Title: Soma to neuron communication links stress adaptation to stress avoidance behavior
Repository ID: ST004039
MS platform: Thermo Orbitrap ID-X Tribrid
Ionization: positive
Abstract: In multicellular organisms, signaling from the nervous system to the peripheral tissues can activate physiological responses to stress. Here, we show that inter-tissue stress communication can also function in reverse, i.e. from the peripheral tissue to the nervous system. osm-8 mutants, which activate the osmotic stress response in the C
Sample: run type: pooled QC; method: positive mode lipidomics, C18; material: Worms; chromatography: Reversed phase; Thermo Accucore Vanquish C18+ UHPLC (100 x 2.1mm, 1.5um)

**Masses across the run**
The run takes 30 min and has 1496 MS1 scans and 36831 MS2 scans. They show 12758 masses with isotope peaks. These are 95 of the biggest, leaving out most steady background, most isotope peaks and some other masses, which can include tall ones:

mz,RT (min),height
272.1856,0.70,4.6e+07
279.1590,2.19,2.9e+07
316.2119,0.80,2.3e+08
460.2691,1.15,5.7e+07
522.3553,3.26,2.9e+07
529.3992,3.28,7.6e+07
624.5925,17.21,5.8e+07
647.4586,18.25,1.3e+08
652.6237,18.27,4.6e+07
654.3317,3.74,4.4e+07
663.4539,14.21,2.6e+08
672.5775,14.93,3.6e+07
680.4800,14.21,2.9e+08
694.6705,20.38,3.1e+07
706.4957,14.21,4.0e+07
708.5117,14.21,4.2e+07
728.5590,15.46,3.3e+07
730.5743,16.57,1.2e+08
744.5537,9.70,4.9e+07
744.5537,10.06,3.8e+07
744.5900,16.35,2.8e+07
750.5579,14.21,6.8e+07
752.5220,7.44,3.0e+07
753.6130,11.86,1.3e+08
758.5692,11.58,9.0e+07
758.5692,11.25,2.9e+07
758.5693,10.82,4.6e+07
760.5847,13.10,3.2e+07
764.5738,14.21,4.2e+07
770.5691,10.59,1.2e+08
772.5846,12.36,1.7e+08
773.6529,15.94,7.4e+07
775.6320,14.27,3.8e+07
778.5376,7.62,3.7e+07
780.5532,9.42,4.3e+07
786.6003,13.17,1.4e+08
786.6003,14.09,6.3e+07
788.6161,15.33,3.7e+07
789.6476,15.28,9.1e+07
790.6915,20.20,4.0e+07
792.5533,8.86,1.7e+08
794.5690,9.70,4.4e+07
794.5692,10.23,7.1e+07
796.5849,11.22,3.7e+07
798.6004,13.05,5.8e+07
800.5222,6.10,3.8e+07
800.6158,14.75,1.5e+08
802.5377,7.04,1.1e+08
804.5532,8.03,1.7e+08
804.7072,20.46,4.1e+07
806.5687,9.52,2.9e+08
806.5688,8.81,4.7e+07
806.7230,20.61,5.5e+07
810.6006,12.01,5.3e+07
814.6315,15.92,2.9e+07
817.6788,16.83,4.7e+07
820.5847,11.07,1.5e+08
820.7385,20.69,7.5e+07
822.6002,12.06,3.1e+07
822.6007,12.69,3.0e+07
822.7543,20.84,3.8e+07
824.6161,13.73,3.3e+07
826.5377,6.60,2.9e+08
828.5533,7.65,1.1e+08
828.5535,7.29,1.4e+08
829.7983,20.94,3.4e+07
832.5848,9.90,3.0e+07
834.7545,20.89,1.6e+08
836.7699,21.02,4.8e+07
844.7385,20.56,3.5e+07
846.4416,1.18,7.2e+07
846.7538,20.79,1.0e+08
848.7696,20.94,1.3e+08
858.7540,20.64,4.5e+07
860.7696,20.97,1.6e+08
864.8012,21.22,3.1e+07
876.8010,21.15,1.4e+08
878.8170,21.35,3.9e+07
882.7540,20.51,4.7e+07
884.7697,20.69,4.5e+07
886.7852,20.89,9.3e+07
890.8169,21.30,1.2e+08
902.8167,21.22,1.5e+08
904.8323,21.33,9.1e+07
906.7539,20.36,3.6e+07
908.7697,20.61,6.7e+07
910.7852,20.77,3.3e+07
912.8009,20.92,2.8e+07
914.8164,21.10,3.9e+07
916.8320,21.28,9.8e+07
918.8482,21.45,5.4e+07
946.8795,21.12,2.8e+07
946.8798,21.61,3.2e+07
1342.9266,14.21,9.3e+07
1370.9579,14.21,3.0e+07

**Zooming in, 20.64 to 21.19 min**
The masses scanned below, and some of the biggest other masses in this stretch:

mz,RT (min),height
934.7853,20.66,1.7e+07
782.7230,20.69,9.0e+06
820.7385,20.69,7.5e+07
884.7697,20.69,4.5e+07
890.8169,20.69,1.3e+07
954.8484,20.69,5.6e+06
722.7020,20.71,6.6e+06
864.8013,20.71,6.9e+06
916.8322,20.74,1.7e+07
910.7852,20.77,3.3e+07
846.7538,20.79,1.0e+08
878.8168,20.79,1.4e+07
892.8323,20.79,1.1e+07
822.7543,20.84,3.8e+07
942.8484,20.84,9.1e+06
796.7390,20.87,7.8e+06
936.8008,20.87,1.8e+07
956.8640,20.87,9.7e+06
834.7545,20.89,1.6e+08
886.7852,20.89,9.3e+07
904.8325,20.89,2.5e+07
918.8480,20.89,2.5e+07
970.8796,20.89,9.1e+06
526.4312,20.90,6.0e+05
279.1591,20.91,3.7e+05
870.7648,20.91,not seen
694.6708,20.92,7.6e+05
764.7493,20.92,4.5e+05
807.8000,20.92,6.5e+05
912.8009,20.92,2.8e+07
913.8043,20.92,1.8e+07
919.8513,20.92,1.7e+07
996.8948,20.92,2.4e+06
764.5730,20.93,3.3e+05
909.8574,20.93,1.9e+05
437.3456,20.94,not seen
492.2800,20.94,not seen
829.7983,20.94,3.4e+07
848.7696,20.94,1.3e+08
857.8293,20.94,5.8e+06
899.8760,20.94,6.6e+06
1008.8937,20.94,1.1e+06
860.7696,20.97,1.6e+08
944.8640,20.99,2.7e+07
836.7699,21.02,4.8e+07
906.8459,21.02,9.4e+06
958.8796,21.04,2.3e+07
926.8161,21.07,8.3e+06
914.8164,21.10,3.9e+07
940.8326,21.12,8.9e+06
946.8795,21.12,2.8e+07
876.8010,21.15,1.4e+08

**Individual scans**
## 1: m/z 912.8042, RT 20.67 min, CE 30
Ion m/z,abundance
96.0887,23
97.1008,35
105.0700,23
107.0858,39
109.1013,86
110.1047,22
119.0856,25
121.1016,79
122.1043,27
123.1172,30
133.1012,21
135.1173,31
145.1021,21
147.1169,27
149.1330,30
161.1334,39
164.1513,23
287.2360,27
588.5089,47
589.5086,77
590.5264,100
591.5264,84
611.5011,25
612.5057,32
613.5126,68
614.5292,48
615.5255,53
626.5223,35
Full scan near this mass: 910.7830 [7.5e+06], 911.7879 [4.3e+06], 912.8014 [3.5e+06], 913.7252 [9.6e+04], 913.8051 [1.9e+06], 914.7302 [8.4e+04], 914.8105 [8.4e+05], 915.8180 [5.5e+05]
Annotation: Likely formula C58H102O6 ([M+NH4]+, ion C58H106NO6+). Confidence 0.93. Class: Glycerolipids. A better scan would help confirm this.
Peaks: 611.5011 C40H67O4+; 590.5264 C38H70O4+•; 588.5089 C38H68O4+•; 287.2360 C20H31O+; 149.1330 C11H17+; 147.1169 C11H15+; 135.1173 C10H15+; 133.1012 C10H13+; 123.1172 C9H15+; 121.1016 C9H13+; 119.0856 C9H11+; 109.1013 C8H13+; 107.0858 C8H11+; 105.0700 C8H9+; 97.1008 C7H13+

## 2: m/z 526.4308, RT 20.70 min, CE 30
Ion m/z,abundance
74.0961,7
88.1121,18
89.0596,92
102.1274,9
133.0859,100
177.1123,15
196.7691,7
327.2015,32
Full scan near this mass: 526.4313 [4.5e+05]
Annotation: Likely formula C27H56O8 ([M+NH4]+, ion C27H60NO8+). Confidence 0.97. Class: Organooxygen compounds.
Peaks: 327.2015 C14H31O8+ loss of C13H29N
Structure candidates for C27H56O8 [M+NH4]+, most likely first: CCCCCCCCCCCCCOCCOCCOCCOCCOCCOCCOCCO, p=0.19; CCCCCCCCCCCC(C)OCCOCCOCCOCCOCCOCCOCCO (in silico), p=0.10; other, p=0.71

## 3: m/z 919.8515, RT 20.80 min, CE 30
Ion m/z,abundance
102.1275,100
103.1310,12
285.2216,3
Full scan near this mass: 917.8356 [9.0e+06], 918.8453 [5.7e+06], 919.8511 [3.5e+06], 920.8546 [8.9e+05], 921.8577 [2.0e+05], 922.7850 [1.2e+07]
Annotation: The ion is C58H112NO6+. The selected precursor is its M+1 isotope peak. Confidence 0.91.

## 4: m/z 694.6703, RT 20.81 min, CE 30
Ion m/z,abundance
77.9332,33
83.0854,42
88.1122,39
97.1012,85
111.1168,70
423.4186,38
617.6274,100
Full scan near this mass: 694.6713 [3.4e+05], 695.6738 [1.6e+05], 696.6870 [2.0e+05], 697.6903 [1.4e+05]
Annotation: Tentative composition C44H88NO4+. Confidence 0.82.
Peaks: 423.4186 C28H55O2+; 111.1168 C8H15+; 97.1012 C7H13+; 83.0854 C6H11+

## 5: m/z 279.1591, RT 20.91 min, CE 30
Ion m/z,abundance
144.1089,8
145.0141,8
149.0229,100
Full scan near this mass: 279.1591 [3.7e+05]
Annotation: Likely formula C16H22O4 ([M+H]+, ion C16H23O4+). Confidence 0.79. Class: Benzene and substituted derivatives.
Peaks: 149.0229 C8H5O3+ loss of C8H18O
Structure candidates for C16H22O4 [M+H]+, most likely first: Dibutyl phthalate, CCCCOC(=O)c1ccccc1C(=O)OCCCC, p=0.26; Diisobutyl phthalate, CC(C)COC(=O)c1ccccc1C(=O)OCC(C)C, p=0.05; Octyl hydrogen phthalate, CCCCCCCCOC(=O)c1ccccc1C(=O)O, p=0.05; other, p=0.64

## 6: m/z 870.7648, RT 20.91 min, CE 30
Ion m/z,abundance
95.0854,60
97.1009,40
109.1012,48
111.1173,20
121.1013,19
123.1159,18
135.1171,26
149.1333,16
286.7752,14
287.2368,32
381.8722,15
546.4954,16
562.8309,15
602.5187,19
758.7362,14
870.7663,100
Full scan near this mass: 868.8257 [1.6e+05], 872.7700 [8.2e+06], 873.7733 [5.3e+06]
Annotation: Low-mass fragments fit 135.1171 C10H15+, 121.1013 C9H13+, 109.1012 C8H13+, 97.1009 C7H13+, 95.0854 C7H11+.

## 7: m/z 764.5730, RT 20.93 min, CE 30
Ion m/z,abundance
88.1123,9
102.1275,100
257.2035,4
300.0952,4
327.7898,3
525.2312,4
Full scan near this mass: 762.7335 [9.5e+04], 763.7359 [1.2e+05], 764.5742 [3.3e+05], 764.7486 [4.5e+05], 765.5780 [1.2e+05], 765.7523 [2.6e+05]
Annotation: Tentative composition C37H82NO14+. This ion alone may not settle the call. Confidence 0.60. The spectrum may be mixed.
Peaks: 102.1275 C6H16N+; 88.1123 C5H14N+

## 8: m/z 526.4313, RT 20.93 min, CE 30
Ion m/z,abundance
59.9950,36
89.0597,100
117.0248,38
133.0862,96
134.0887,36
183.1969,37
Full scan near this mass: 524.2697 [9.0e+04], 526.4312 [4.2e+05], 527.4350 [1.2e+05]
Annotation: Tentative composition C27H60NO8+. Confidence 0.55.

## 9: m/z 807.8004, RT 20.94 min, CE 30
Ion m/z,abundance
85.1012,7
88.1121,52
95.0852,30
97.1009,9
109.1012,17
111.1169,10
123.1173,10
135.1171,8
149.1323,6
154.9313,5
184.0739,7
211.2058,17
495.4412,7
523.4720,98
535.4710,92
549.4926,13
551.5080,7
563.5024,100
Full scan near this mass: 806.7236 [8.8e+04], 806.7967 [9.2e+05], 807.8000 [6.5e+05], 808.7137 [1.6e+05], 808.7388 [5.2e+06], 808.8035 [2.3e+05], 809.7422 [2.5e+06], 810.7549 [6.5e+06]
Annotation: Low-mass fragments fit 149.1323 C11H17+, 111.1169 C8H15+, 109.1012 C8H13+, 97.1009 C7H13+, 95.0852 C7H11+, 88.1121 C5H14N+, 85.1012 C6H13+.

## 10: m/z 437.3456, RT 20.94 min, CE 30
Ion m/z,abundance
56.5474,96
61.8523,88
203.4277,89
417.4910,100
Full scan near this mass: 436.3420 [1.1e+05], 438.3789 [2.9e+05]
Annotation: The ion is C26H46NO4+. The selected precursor is its M+1 isotope peak.

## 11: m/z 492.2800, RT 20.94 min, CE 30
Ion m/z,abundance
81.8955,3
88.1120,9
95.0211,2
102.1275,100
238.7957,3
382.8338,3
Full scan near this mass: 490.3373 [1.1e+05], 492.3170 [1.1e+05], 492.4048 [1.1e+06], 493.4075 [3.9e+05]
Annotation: Low-mass fragments fit 102.1275 C6H16N+, 88.1120 C5H14N+. Ranked ion formulas (unconfirmed): C23H42NO10+ 0.55.

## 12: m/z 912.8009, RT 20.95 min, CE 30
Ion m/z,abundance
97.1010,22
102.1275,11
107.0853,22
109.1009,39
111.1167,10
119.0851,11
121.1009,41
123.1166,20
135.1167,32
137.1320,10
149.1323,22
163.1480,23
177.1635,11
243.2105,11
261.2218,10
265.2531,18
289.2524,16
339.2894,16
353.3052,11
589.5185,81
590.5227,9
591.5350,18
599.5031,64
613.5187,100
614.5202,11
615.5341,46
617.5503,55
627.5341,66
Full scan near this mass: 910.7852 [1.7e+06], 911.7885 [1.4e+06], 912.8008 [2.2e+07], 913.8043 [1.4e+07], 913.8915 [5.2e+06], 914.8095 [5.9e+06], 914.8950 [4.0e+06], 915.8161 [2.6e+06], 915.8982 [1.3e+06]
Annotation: The ion is C58H106NO6+. Confidence 0.99. Class: Glycerolipids.
Peaks: 627.5341 C41H71O4+; 617.5503 C40H73O4+; 615.5341 C40H71O4+; 613.5187 C40H69O4+; 599.5031 C39H67O4+; 591.5350 C38H71O4+; 589.5185 C38H69O4+; 353.3052 C22H41O3+; 339.2894 C21H39O3+; 289.2524 C20H33O+; 265.2531 C18H33O+; 261.2218 C18H29O+; 243.2105 C18H27+; 177.1635 C13H21+; 163.1480 C12H19+; 149.1323 C11H17+; 137.1320 C10H17+; 135.1167 C10H15+; 123.1166 C9H15+; 121.1009 C9H13+; 119.0851 C9H11+; 111.1167 C8H15+; 109.1009 C8H13+; 107.0853 C8H11+; 97.1010 C7H13+

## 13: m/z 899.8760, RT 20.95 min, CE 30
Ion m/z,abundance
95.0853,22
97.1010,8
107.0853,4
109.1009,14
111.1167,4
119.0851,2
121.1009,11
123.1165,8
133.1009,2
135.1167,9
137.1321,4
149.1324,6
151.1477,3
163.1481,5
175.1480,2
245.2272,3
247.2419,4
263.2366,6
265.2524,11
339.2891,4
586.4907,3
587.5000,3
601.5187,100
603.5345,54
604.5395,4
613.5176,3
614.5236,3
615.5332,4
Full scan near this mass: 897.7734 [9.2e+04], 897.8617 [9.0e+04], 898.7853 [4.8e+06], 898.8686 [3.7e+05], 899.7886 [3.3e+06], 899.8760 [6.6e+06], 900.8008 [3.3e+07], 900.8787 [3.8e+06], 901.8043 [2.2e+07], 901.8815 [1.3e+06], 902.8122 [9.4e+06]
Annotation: Low-mass fragments fit 163.1481 C12H19+, 149.1324 C11H17+, 135.1167 C10H15+, 123.1165 C9H15+, 121.1009 C9H13+, 109.1009 C8H13+, 97.1010 C7H13+, 95.0853 C7H11+.

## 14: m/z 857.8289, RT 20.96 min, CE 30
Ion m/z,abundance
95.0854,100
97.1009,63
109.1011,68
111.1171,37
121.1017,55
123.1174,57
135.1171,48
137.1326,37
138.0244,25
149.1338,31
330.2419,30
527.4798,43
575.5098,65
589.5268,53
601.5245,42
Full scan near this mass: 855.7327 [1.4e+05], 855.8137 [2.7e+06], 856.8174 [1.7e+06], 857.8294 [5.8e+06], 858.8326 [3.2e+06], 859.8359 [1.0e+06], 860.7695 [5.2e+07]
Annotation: Low-mass fragments fit 137.1326 C10H17+, 135.1171 C10H15+, 111.1171 C8H15+, 109.1011 C8H13+, 97.1009 C7H13+, 95.0854 C7H11+.

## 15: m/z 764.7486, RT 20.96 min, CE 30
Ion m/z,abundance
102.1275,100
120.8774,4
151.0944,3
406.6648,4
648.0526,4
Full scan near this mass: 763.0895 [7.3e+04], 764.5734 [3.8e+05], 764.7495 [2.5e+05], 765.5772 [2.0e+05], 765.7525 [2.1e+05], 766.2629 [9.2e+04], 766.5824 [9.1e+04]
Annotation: Tentative composition C49H98NO4+. A better scan would help confirm this. Confidence 0.70. The spectrum may be mixed.

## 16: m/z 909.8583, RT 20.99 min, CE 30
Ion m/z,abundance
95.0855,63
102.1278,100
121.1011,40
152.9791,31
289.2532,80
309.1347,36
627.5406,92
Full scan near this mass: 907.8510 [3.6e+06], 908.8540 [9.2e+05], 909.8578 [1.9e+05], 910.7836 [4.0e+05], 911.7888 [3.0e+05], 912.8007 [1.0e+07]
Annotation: Tentative composition C56H113N2O6+. This ion alone may not settle the call. Confidence 0.80.
Peaks: 121.1011 C9H13+; 102.1278 C6H16N+; 95.0855 C7H11+

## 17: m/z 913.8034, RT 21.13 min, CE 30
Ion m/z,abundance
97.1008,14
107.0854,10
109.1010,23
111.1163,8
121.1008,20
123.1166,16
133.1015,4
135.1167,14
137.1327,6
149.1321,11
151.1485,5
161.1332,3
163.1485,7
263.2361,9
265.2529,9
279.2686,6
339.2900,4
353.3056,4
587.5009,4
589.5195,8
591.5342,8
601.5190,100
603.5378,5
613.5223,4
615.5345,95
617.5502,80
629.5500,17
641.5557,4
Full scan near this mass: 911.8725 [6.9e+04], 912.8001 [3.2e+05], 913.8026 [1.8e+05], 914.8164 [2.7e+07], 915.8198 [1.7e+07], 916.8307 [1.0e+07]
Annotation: Tentative composition C58H106NO6+.

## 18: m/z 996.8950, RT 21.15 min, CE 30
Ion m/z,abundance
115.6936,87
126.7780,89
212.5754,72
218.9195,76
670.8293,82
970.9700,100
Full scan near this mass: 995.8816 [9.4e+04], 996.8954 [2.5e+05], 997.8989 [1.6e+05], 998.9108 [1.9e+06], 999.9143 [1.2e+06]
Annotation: Tentative composition C64H118NO6+. Some main peaks are unassigned, so the spectrum may be mixed.

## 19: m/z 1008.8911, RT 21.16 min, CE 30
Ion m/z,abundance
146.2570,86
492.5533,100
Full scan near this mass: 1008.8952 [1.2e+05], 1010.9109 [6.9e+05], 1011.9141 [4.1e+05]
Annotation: Tentative composition C63H119NNaO6+. This ion alone may not settle the call.

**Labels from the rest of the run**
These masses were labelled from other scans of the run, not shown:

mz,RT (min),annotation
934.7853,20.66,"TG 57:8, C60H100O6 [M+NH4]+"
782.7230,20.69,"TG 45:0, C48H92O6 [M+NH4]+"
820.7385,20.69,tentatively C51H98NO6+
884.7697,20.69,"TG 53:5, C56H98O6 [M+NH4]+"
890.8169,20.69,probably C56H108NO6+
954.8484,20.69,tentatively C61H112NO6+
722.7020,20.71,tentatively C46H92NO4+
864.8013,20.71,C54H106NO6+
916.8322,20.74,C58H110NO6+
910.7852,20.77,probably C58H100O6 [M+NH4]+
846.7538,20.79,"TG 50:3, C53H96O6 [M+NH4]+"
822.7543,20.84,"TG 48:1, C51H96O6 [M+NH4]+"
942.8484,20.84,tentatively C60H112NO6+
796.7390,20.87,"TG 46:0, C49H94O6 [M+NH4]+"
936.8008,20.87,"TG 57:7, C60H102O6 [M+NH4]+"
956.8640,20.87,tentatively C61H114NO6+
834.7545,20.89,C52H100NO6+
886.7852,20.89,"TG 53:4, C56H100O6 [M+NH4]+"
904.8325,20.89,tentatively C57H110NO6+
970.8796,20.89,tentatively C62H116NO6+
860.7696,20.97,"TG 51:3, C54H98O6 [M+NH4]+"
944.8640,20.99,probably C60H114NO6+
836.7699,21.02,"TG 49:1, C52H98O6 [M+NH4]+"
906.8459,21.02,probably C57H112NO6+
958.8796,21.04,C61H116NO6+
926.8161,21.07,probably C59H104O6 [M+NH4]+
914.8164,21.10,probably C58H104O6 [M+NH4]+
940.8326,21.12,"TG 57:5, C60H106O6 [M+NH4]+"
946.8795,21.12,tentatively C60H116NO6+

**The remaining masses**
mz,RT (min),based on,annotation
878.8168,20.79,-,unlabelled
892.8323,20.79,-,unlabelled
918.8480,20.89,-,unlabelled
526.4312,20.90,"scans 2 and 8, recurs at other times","probably C27H56O8 [M+NH4]+ (perhaps background, or a peak's tail)"
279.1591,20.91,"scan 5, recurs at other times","probably C16H22O4 [M+H]+ (perhaps background, or a peak's tail)"
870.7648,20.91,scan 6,unlabelled
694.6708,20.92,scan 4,tentatively C44H88NO4+
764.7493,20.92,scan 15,tentatively C49H98NO4+ (the spectrum may be mixed)
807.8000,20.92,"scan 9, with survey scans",probably an isotope peak of 806.7963
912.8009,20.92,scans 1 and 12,probably C58H102O6 [M+NH4]+
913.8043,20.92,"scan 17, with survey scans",probably an isotope peak of 912.8009
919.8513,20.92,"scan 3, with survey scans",probably an isotope peak of 918.8480
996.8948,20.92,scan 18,tentatively C64H118NO6+ (the spectrum may be mixed)
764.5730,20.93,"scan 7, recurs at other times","tentatively C37H82NO14+ (the spectrum may be mixed) (perhaps background, or a peak's tail)"
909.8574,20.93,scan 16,tentatively C56H113N2O6+
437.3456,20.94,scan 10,"perhaps an isotope peak of C26H46NO4+ (not in the survey scan, so doubtful)"
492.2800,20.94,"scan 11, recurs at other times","unlabelled (perhaps background, or a peak's tail)"
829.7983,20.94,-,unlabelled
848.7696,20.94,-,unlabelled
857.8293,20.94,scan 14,unlabelled
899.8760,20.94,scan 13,unlabelled
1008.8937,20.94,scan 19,tentatively C63H119NNaO6+
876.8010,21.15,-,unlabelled